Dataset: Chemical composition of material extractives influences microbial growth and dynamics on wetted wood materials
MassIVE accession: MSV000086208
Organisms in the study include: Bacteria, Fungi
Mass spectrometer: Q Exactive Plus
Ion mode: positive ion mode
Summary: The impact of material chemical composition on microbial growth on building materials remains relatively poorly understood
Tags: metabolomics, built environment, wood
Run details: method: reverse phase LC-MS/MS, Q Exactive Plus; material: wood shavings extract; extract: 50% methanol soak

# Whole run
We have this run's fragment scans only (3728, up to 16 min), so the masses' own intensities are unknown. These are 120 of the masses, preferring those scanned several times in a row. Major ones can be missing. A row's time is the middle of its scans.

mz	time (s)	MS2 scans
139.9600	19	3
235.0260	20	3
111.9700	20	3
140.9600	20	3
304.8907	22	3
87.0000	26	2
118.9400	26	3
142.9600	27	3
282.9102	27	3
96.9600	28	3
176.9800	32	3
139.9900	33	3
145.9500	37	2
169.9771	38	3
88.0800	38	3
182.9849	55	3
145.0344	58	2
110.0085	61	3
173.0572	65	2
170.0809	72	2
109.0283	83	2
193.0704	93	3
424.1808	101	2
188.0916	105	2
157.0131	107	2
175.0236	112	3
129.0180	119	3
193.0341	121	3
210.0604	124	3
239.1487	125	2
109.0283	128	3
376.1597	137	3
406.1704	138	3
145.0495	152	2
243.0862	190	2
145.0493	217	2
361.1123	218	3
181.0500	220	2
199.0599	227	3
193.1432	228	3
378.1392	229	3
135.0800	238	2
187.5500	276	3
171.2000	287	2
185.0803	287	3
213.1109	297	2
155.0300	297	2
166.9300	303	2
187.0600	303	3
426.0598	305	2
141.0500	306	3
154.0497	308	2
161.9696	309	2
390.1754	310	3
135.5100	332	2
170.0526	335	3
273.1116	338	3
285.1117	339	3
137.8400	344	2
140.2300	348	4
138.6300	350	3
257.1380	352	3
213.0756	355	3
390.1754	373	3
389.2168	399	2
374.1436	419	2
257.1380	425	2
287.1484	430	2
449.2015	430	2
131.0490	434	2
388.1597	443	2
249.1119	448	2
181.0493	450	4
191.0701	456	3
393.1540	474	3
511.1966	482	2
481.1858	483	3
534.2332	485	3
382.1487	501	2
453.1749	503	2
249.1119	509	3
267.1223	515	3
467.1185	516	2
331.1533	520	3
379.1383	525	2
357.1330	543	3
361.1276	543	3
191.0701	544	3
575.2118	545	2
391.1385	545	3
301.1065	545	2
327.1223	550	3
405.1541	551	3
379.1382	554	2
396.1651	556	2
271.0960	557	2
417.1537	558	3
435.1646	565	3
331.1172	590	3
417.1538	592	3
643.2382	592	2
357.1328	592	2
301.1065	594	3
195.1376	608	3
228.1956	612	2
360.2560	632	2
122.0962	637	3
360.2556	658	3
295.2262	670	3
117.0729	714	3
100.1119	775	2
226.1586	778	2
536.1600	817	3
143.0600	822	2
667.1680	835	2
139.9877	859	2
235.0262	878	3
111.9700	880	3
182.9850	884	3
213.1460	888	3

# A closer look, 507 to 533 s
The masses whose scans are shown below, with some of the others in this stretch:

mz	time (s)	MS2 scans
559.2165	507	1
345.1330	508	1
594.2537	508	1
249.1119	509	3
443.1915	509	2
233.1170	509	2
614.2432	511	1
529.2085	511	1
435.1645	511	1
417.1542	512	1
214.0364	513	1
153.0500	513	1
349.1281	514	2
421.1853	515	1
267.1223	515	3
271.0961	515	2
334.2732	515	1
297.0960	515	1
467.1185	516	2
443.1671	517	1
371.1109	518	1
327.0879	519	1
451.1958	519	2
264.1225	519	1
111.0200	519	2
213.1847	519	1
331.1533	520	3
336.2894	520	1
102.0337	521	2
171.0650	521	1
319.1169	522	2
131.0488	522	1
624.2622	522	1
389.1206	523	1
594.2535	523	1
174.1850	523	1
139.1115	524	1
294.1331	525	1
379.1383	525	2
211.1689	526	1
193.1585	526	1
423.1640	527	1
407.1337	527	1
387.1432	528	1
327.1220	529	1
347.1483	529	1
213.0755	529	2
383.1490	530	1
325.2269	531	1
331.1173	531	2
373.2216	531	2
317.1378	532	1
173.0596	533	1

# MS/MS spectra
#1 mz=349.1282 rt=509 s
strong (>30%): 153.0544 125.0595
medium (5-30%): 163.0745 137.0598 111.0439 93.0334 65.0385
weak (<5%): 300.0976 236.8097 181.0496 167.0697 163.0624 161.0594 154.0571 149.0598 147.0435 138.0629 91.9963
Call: Likely formula C18H20O7 ([M+H]+, ion C18H21O7+). Confidence 0.85.
Possible structures for C18H20O7 [M+H]+ (probability): 17% COc1cc(C(O)C(CO)Oc2ccc(C=O)cc2OC)ccc1O | 5% COc1cc(C2Oc3cc(CO)cc(OC)c3OC2CO)ccc1O | 78% none of these
Annotated peaks: 65.0385 C5H5+ | 93.0334 C6H5O+ | 111.0439 C6H7O2+ | 125.0595 C7H9O2+ | 137.0598 C8H9O2+ | 153.0544 C8H9O3+ | 163.0745 C10H11O2+

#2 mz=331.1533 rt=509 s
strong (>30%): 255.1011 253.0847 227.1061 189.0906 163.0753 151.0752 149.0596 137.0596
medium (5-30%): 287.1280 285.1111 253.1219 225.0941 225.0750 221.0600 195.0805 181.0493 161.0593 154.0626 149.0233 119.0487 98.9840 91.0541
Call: Likely formula C19H22O5 ([M+H]+, ion C19H23O5+). Confidence 0.93.
Annotated peaks: 91.0541 C7H7+ | 119.0487 C8H7O+ | 137.0596 C8H9O2+ | 149.0233 C8H5O3+ | 149.0596 C9H9O2+ | 151.0752 C9H11O2+ | 154.0626 C8H10O3+• | 161.0593 C10H9O2+ | 163.0753 C10H11O2+ | 181.0493 C9H9O4+ | 189.0906 C12H13O2+ | 195.0805 C14H11O+ | 225.0750 C11H13O5+ | 227.1061 C15H15O2+ | 253.0847 C16H13O3+ | 253.1219 C17H17O2+ | 255.1011 C16H15O3+ | 285.1111 C17H17O4+ | 287.1280 C17H19O4+

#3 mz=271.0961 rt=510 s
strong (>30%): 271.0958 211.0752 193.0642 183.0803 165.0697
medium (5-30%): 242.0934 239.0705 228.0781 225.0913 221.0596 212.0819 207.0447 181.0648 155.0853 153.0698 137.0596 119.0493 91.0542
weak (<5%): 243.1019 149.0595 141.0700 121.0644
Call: [M+H]+ of C16H14O4; a weak lead is COc1cc(C=Cc2ccc(O)c(C=O)c2)ccc1O or something close to it. Confidence 0.50. Class: Stilbenes.
Possible structures for C16H14O4 [M+H]+ (probability): 12% COc1cc(C=Cc2ccc(O)c(C=O)c2)ccc1O | 5% COc1cc(C=Cc2ccc(O)cc2)cc(C=O)c1O (in silico) | 83% none of these
Annotated peaks: 91.0542 C7H7+ | 119.0493 C8H7O+ | 121.0644 C8H9O+ | 137.0596 C8H9O2+ | 153.0698 C12H9+ | 155.0853 C12H11+ | 165.0697 C13H9+ | 181.0648 C13H9O+ | 183.0803 C13H11O+ | 193.0642 C14H9O+ | 211.0752 C14H11O2+ | 212.0819 C14H12O2+• | 221.0596 C15H9O2+ | 225.0913 C15H13O2+ | 239.0705 C15H11O3+ | 242.0934 C15H14O3+• | 243.1019 C15H15O3+ | 271.0958 precursor

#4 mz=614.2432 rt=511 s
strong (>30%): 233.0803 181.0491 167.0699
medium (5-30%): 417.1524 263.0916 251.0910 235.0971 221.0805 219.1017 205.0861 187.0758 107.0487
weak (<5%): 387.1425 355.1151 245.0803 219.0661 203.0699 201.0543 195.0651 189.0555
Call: [M+NH4]+ of C28H36O14; a weak lead is COc1cc(C(=O)C2COC(c3cc(OC)c(OC4OC(CO)C(O)C(O)C4O)c(OC)c3)C2CO)cc(OC)c1O or something close to it. Confidence 0.51. Class: Lignan glycosides.
Annotated peaks: 107.0487 C7H7O+ | 167.0699 C9H11O3+ | 181.0491 C9H9O4+ | 187.0758 C12H11O2+ | 205.0861 C12H13O3+ | 219.1017 C13H15O3+ | 221.0805 C12H13O4+ | 233.0803 C13H13O4+ | 235.0971 C13H15O4+ | 251.0910 C13H15O5+ | 263.0916 C14H15O5+ | 417.1524 C22H25O8+

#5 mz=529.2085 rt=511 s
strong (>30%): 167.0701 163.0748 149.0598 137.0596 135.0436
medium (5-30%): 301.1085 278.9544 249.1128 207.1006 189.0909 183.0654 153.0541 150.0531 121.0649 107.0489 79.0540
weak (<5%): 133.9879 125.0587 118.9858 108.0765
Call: Ion formula C28H33O10+; adduct and structure open. Confidence 0.94.
Annotated peaks: 79.0540 C6H7+ | 107.0489 C7H7O+ | 121.0649 C8H9O+ | 125.0587 C7H9O2+ | 135.0436 C8H7O2+ | 137.0596 C8H9O2+ | 149.0598 C9H9O2+ | 153.0541 C8H9O3+ | 163.0748 C10H11O2+ | 167.0701 C9H11O3+ | 183.0654 C9H11O4+ | 189.0909 C12H13O2+ | 207.1006 C12H15O3+ | 249.1128 C14H17O4+

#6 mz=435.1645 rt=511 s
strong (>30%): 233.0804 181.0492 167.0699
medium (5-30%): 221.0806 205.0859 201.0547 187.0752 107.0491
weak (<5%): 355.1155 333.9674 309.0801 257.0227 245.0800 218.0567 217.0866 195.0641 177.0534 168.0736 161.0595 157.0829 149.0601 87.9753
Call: [M+H]+ of C22H26O9; a weak lead is Ciwujiatone, COc1cc(C(=O)C2COC(c3cc(OC)c(O)c(OC)c3)C2CO)cc(OC)c1O or something close to it. Confidence 0.51. Class: Furanoid lignans.
Possible structures for C22H26O9 [M+H]+ (probability): 26% Ciwujiatone, COc1cc(C(=O)C2COC(c3cc(OC)c(O)c(OC)c3)C2CO)cc(OC)c1O | 3% COc1cc(C2OCC3C2COC3(O)c2cc(OC)c(O)c(OC)c2)cc(OC)c1O (in silico) | 71% none of these
Annotated peaks: 107.0491 C7H7O+ | 161.0595 C10H9O2+ | 167.0699 C9H11O3+ | 181.0492 C9H9O4+ | 187.0752 C12H11O2+ | 201.0547 C12H9O3+ | 205.0859 C12H13O3+ | 217.0866 C13H13O3+ | 221.0806 C12H13O4+ | 233.0804 C13H13O4+

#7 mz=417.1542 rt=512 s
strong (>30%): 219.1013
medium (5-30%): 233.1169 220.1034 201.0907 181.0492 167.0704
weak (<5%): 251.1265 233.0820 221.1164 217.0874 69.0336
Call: Ion formula probably C22H25O8+. Confidence 0.52.
Annotated peaks: 69.0336 C4H5O+ | 167.0704 C9H11O3+ | 181.0492 C9H9O4+ | 201.0907 C13H13O2+ | 219.1013 C13H15O3+ | 221.1164 C13H17O3+ | 233.1169 C14H17O3+ | 251.1265 C14H19O4+

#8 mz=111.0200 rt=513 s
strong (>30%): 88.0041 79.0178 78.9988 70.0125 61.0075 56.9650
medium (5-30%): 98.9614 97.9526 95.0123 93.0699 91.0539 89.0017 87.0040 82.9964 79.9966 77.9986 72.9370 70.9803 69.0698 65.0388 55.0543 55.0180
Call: Small ions: 55.0180 C3H3O+. Formula: undetermined. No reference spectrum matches.

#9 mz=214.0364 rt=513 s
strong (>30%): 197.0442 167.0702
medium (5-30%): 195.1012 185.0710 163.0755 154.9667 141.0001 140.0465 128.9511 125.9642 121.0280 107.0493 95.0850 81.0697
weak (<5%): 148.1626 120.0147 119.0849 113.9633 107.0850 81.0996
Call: Small ions: 107.0493 C7H7O+, 81.0697 C6H9+. Formula: undetermined. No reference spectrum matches.

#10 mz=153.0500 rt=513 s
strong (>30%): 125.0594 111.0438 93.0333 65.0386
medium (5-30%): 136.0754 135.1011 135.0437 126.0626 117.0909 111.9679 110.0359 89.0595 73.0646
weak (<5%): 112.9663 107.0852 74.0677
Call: Small ions: 65.0386 C5H5+. Formula: undetermined. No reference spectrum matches.

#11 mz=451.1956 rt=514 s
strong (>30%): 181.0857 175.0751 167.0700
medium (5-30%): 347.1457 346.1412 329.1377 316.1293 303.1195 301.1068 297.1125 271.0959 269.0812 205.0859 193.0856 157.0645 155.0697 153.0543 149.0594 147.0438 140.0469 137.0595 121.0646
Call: Likely formula C23H30O9 ([M+H]+, ion C23H31O9+). Confidence 0.91.
Annotated peaks: 121.0646 C8H9O+ | 137.0595 C8H9O2+ | 147.0438 C9H7O2+ | 149.0594 C9H9O2+ | 153.0543 C8H9O3+ | 155.0697 C8H11O3+ | 157.0645 C11H9O+ | 167.0700 C9H11O3+ | 175.0751 C11H11O2+ | 181.0857 C10H13O3+ | 193.0856 C11H13O3+ | 205.0859 C12H13O3+ | 271.0959 C16H15O4+ | 301.1068 C17H17O5+ | 316.1293 C18H20O5+• | 329.1377 C19H21O5+ | 346.1412 C19H22O6+•

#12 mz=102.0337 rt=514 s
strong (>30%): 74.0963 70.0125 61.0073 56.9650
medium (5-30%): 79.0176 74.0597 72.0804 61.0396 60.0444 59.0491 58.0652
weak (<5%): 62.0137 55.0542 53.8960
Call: Formula: undetermined. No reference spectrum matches.

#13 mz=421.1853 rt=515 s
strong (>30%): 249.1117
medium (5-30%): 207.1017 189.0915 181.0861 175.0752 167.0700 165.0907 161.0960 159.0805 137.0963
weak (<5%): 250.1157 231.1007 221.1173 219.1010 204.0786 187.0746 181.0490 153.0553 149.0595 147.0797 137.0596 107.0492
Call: [M+H]+ of C22H28O8; a weak lead is Lyoniresinol, COc1cc(C2c3c(cc(OC)c(O)c3OC)CC(CO)C2CO)cc(OC)c1O or something close to it. Confidence 0.58.
Possible structures for C22H28O8 [M+H]+ (probability): 20% Lyoniresinol, COc1cc(C2c3c(cc(OC)c(O)c3OC)CC(CO)C2CO)cc(OC)c1O | 4% COc1cc(CC2COC(c3cc(OC)c(O)c(OC)c3)C2CO)cc(OC)c1O | 76% none of these
Annotated peaks: 137.0963 C9H13O+ | 159.0805 C11H11O+ | 161.0960 C11H13O+ | 165.0907 C10H13O2+ | 167.0700 C9H11O3+ | 175.0752 C11H11O2+ | 181.0861 C10H13O3+ | 187.0746 C12H11O2+ | 189.0915 C12H13O2+ | 207.1017 C12H15O3+ | 249.1117 C14H17O4+

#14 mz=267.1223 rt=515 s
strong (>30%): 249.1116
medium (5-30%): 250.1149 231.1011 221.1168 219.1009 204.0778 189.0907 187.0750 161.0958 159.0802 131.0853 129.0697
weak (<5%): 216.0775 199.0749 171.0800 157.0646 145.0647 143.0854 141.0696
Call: Likely formula C14H18O5 ([M+H]+, ion C14H19O5+). Confidence 0.94.
Annotated peaks: 129.0697 C10H9+ | 131.0853 C10H11+ | 157.0646 C11H9O+ | 159.0802 C11H11O+ | 161.0958 C11H13O+ | 187.0750 C12H11O2+ | 189.0907 C12H13O2+ | 204.0778 C12H12O3+• | 219.1009 C13H15O3+ | 221.1168 C13H17O3+ | 231.1011 C14H15O3+ | 249.1116 C14H17O4+

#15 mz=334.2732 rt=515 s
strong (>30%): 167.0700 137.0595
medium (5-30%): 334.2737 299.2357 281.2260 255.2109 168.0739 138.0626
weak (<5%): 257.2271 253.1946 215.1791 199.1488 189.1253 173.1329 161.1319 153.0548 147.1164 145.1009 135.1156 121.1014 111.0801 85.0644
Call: Ion formula probably C21H36NO2+. Confidence 0.58.
Annotated peaks: 137.0595 C8H9O2+ | 147.1164 C11H15+ | 161.1319 C12H17+ | 255.2109 C19H27+ | 281.2260 C21H29+ | 299.2357 C21H31O+ | 334.2737 precursor

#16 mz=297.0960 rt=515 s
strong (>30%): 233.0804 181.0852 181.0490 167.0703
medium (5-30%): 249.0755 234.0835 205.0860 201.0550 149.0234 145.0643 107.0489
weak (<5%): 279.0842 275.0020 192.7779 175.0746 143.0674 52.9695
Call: Ion formula C14H17O7+; adduct and structure open. Confidence 0.99.
Annotated peaks: 107.0489 C7H7O+ | 145.0643 C10H9O+ | 149.0234 C8H5O3+ | 167.0703 C9H11O3+ | 175.0746 C11H11O2+ | 181.0490 C9H9O4+ | 181.0852 C10H13O3+ | 201.0550 C12H9O3+ | 205.0860 C12H13O3+ | 233.0804 C13H13O4+ | 249.0755 C13H13O5+

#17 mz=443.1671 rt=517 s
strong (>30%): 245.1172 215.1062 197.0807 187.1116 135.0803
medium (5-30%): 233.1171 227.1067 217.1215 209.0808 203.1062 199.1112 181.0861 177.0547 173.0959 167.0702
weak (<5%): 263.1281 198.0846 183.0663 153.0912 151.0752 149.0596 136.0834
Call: Comes out with scan 13, and the two masses fit one molecule, C22H28O8, as [M+H]+ there and [M+Na]+ here. That would make the ion C22H28NaO8+.
Annotated peaks: 135.0803 C9H11O+ | 149.0596 C9H9O2+ | 167.0702 C9H11O3+ | 173.0959 C12H13O+ | 177.0547 C10H9O3+ | 181.0861 C10H13O3+ | 187.1116 C13H15O+ | 197.0807 C10H13O4+ | 199.1112 C14H15O+ | 203.1062 C13H15O2+ | 209.0808 C11H13O4+ | 215.1062 C14H15O2+ | 217.1215 C14H17O2+ | 227.1067 C15H15O2+ | 233.1171 C14H17O3+ | 245.1172 C15H17O3+

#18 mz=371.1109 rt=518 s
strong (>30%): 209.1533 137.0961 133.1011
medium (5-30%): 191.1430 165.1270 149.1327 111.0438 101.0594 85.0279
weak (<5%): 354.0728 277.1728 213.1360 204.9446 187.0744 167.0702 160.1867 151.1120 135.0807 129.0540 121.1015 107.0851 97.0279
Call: Elutes with scan 1, and the two masses fit one molecule, C18H20O7, as [M+H]+ there and [M+Na]+ here. Without that clue: Small ions: 149.1327 C11H17+, 137.0961 C9H13O+, 133.1011 C10H13+, 85.0279 C4H5O2+. Formula: undetermined. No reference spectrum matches.

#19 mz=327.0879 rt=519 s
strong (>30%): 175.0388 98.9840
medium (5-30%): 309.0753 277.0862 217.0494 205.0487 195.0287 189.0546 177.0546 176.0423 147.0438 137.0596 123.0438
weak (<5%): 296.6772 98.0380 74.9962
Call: Ion formula C18H15O6+; adduct and structure open. Confidence 1.00.
Annotated peaks: 123.0438 C7H7O2+ | 137.0596 C8H9O2+ | 147.0438 C9H7O2+ | 175.0388 C10H7O3+ | 177.0546 C10H9O3+ | 189.0546 C11H9O3+ | 195.0287 C9H7O5+ | 205.0487 C11H9O4+ | 217.0494 C12H9O4+ | 309.0753 C18H13O5+

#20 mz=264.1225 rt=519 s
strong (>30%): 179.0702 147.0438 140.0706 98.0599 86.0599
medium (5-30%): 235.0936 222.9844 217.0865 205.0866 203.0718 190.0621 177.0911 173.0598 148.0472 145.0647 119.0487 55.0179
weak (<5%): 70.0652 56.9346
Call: Ion formula C14H18NO4+; adduct and structure open. Confidence 1.00.
Annotated peaks: 55.0179 C3H3O+ | 70.0652 C4H8N+ | 86.0599 C4H8NO+ | 98.0599 C5H8NO+ | 119.0487 C8H7O+ | 140.0706 C7H10NO2+ | 145.0647 C10H9O+ | 147.0438 C9H7O2+ | 173.0598 C11H9O2+ | 177.0911 C11H13O2+ | 179.0702 C10H11O3+ | 205.0866 C12H13O3+ | 217.0865 C13H13O3+

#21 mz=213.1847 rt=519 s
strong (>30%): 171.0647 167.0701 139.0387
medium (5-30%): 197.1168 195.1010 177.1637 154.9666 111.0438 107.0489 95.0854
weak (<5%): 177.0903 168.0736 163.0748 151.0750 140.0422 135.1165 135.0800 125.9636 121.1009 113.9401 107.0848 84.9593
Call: Likely formula C13H24O2 ([M+H]+, ion C13H25O2+). Much of the strong signal is not assigned to this ion.

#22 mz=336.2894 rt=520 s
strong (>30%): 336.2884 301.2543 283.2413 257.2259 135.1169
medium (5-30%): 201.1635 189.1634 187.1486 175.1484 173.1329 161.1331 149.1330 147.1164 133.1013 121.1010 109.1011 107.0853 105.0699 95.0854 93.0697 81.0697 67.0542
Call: Ion formula C21H38NO2+; adduct and structure open. Confidence 1.00.
Annotated peaks: 67.0542 C5H7+ | 81.0697 C6H9+ | 93.0697 C7H9+ | 95.0854 C7H11+ | 105.0699 C8H9+ | 107.0853 C8H11+ | 109.1011 C8H13+ | 121.1010 C9H13+ | 133.1013 C10H13+ | 135.1169 C10H15+ | 147.1164 C11H15+ | 149.1330 C11H17+ | 161.1331 C12H17+ | 173.1329 C13H17+ | 175.1484 C13H19+ | 189.1634 C14H21+ | 257.2259 C19H29+ | 283.2413 C21H31+ | 336.2884 precursor

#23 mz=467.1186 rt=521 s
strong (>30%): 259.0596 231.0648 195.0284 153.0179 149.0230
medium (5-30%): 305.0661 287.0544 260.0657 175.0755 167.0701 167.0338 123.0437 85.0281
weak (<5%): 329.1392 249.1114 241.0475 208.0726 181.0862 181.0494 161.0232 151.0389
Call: [M+H]+ of C21H22O12: Taxifolin 7-glucoside, O=C1c2c(O)cc(OC3OC(CO)C(O)C(O)C3O)cc2OC(c2ccc(O)c(O)c2)C1O, or an isomer much like it. Confidence 0.94. Class: Flavonoids.
Possible structures for C21H22O12 [M+H]+ (probability): 6% Taxifolin 7-glucoside, O=C1c2c(O)cc(OC3OC(CO)C(O)C(O)C3O)cc2OC(c2ccc(O)c(O)c2)C1O | 5% Taxifolin-3-glucoside, O=C1c2c(O)cc(O)cc2OC(c2ccc(O)c(O)c2)C1OC1OC(CO)C(O)C(O)C1O | 4% O=C1c2c(O)cc(O)cc2OC(c2ccc(O)c(OC3OC(CO)C(O)C(O)C3O)c2)C1O | 85% none of these
Annotated peaks: 85.0281 C4H5O2+ | 123.0437 C7H7O2+ | 149.0230 C8H5O3+ | 153.0179 C7H5O4+ | 167.0338 C8H7O4+ | 167.0701 C9H11O3+ | 175.0755 C11H11O2+ | 181.0494 C9H9O4+ | 195.0284 C9H7O5+ | 231.0648 C13H11O4+ | 259.0596 C14H11O5+ | 287.0544 C15H11O6+ | 305.0661 C15H13O7+

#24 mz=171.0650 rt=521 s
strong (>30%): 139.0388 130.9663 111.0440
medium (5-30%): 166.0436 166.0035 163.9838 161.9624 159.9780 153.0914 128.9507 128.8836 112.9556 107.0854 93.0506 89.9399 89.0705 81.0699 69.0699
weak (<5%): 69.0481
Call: Likely formula C8H10O4 ([M+H]+, ion C8H11O4+).

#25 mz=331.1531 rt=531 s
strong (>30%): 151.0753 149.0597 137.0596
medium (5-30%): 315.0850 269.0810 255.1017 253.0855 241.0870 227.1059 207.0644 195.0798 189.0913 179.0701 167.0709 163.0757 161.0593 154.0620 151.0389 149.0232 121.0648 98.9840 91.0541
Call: Likely formula C19H22O5 ([M+H]+, ion C19H23O5+). Confidence 0.84.
Annotated peaks: 91.0541 C7H7+ | 121.0648 C8H9O+ | 137.0596 C8H9O2+ | 149.0232 C8H5O3+ | 149.0597 C9H9O2+ | 151.0389 C8H7O3+ | 151.0753 C9H11O2+ | 154.0620 C8H10O3+• | 161.0593 C10H9O2+ | 163.0757 C10H11O2+ | 167.0709 C9H11O3+ | 179.0701 C10H11O3+ | 189.0913 C12H13O2+ | 195.0798 C14H11O+ | 207.0644 C11H11O4+ | 227.1059 C15H15O2+ | 253.0855 C16H13O3+ | 255.1017 C16H15O3+ | 269.0810 C16H13O4+

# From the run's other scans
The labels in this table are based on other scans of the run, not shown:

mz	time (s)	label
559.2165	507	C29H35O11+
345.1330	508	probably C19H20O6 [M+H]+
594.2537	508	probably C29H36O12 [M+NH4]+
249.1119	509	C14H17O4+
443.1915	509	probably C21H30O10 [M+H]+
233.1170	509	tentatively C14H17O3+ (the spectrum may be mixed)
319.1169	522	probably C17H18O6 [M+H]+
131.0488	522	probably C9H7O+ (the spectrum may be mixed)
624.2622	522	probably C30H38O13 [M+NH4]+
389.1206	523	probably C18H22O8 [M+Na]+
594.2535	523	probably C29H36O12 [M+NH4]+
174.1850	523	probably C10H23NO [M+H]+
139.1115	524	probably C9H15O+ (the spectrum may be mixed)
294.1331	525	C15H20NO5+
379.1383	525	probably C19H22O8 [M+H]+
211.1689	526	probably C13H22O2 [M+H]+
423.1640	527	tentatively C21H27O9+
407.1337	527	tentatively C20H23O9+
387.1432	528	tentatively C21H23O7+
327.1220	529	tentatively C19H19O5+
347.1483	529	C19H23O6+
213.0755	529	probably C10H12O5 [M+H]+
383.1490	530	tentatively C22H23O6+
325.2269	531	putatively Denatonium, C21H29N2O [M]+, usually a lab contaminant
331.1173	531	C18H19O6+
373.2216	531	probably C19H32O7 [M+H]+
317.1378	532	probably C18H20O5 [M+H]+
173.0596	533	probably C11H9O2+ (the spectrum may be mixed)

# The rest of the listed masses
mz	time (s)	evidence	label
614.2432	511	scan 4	tentatively COc1cc(C(=O)C2COC(c3cc(OC)c(OC4OC(CO)C(O)C(O)C4O)c(OC)c3)C2CO)cc(OC)c1O or an isomer, C28H36O14 [M+NH4]+
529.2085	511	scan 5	C28H33O10+
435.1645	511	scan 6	tentatively Ciwujiatone or an isomer, C22H26O9 [M+H]+
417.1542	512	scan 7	tentatively C22H25O8+
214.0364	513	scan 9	unlabelled
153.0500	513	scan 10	unlabelled
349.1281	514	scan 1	probably C18H20O7 [M+H]+
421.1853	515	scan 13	tentatively Lyoniresinol or an isomer, C22H28O8 [M+H]+
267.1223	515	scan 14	probably C14H18O5 [M+H]+
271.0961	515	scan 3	tentatively COc1cc(C=Cc2ccc(O)c(C=O)c2)ccc1O or an isomer, C16H14O4 [M+H]+
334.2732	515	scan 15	tentatively C21H36NO2+
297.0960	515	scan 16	C14H17O7+
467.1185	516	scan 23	Taxifolin 7-glucoside or an isomer, C21H22O12 [M+H]+
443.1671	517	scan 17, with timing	probably [M+Na]+ of the molecule that gives 421.1853 (tentatively Lyoniresinol or an isomer)
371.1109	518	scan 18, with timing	probably [M+Na]+ of the molecule that gives 349.1281 (C18H20O7)
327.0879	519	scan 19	C18H15O6+
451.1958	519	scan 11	probably C23H30O9 [M+H]+
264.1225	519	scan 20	C14H18NO4+
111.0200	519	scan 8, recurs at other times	unlabelled (perhaps background, or a peak's tail)
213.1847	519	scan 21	probably C13H24O2 [M+H]+ (the spectrum may be mixed)
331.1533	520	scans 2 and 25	probably C19H22O5 [M+H]+
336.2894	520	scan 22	C21H38NO2+
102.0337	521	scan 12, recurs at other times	unlabelled (perhaps background, or a peak's tail)
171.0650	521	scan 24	probably C8H10O4 [M+H]+
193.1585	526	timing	probably [M+H-H2O]+ of the molecule that gives 211.1689 (C13H22O2)

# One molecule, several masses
- At 514 s, 2 masses probably come from one molecule, C18H20O7: 349.1281 [M+H]+ and 371.1109 [M+Na]+.
- At 515 s, 2 masses probably come from one molecule, tentatively Lyoniresinol or an isomer (C22H28O8): 421.1853 [M+H]+ and 443.1671 [M+Na]+.
- At 526 s, 2 masses probably come from one molecule, C13H22O2: 211.1689 [M+H]+ and 193.1585 [M+H-H2O]+.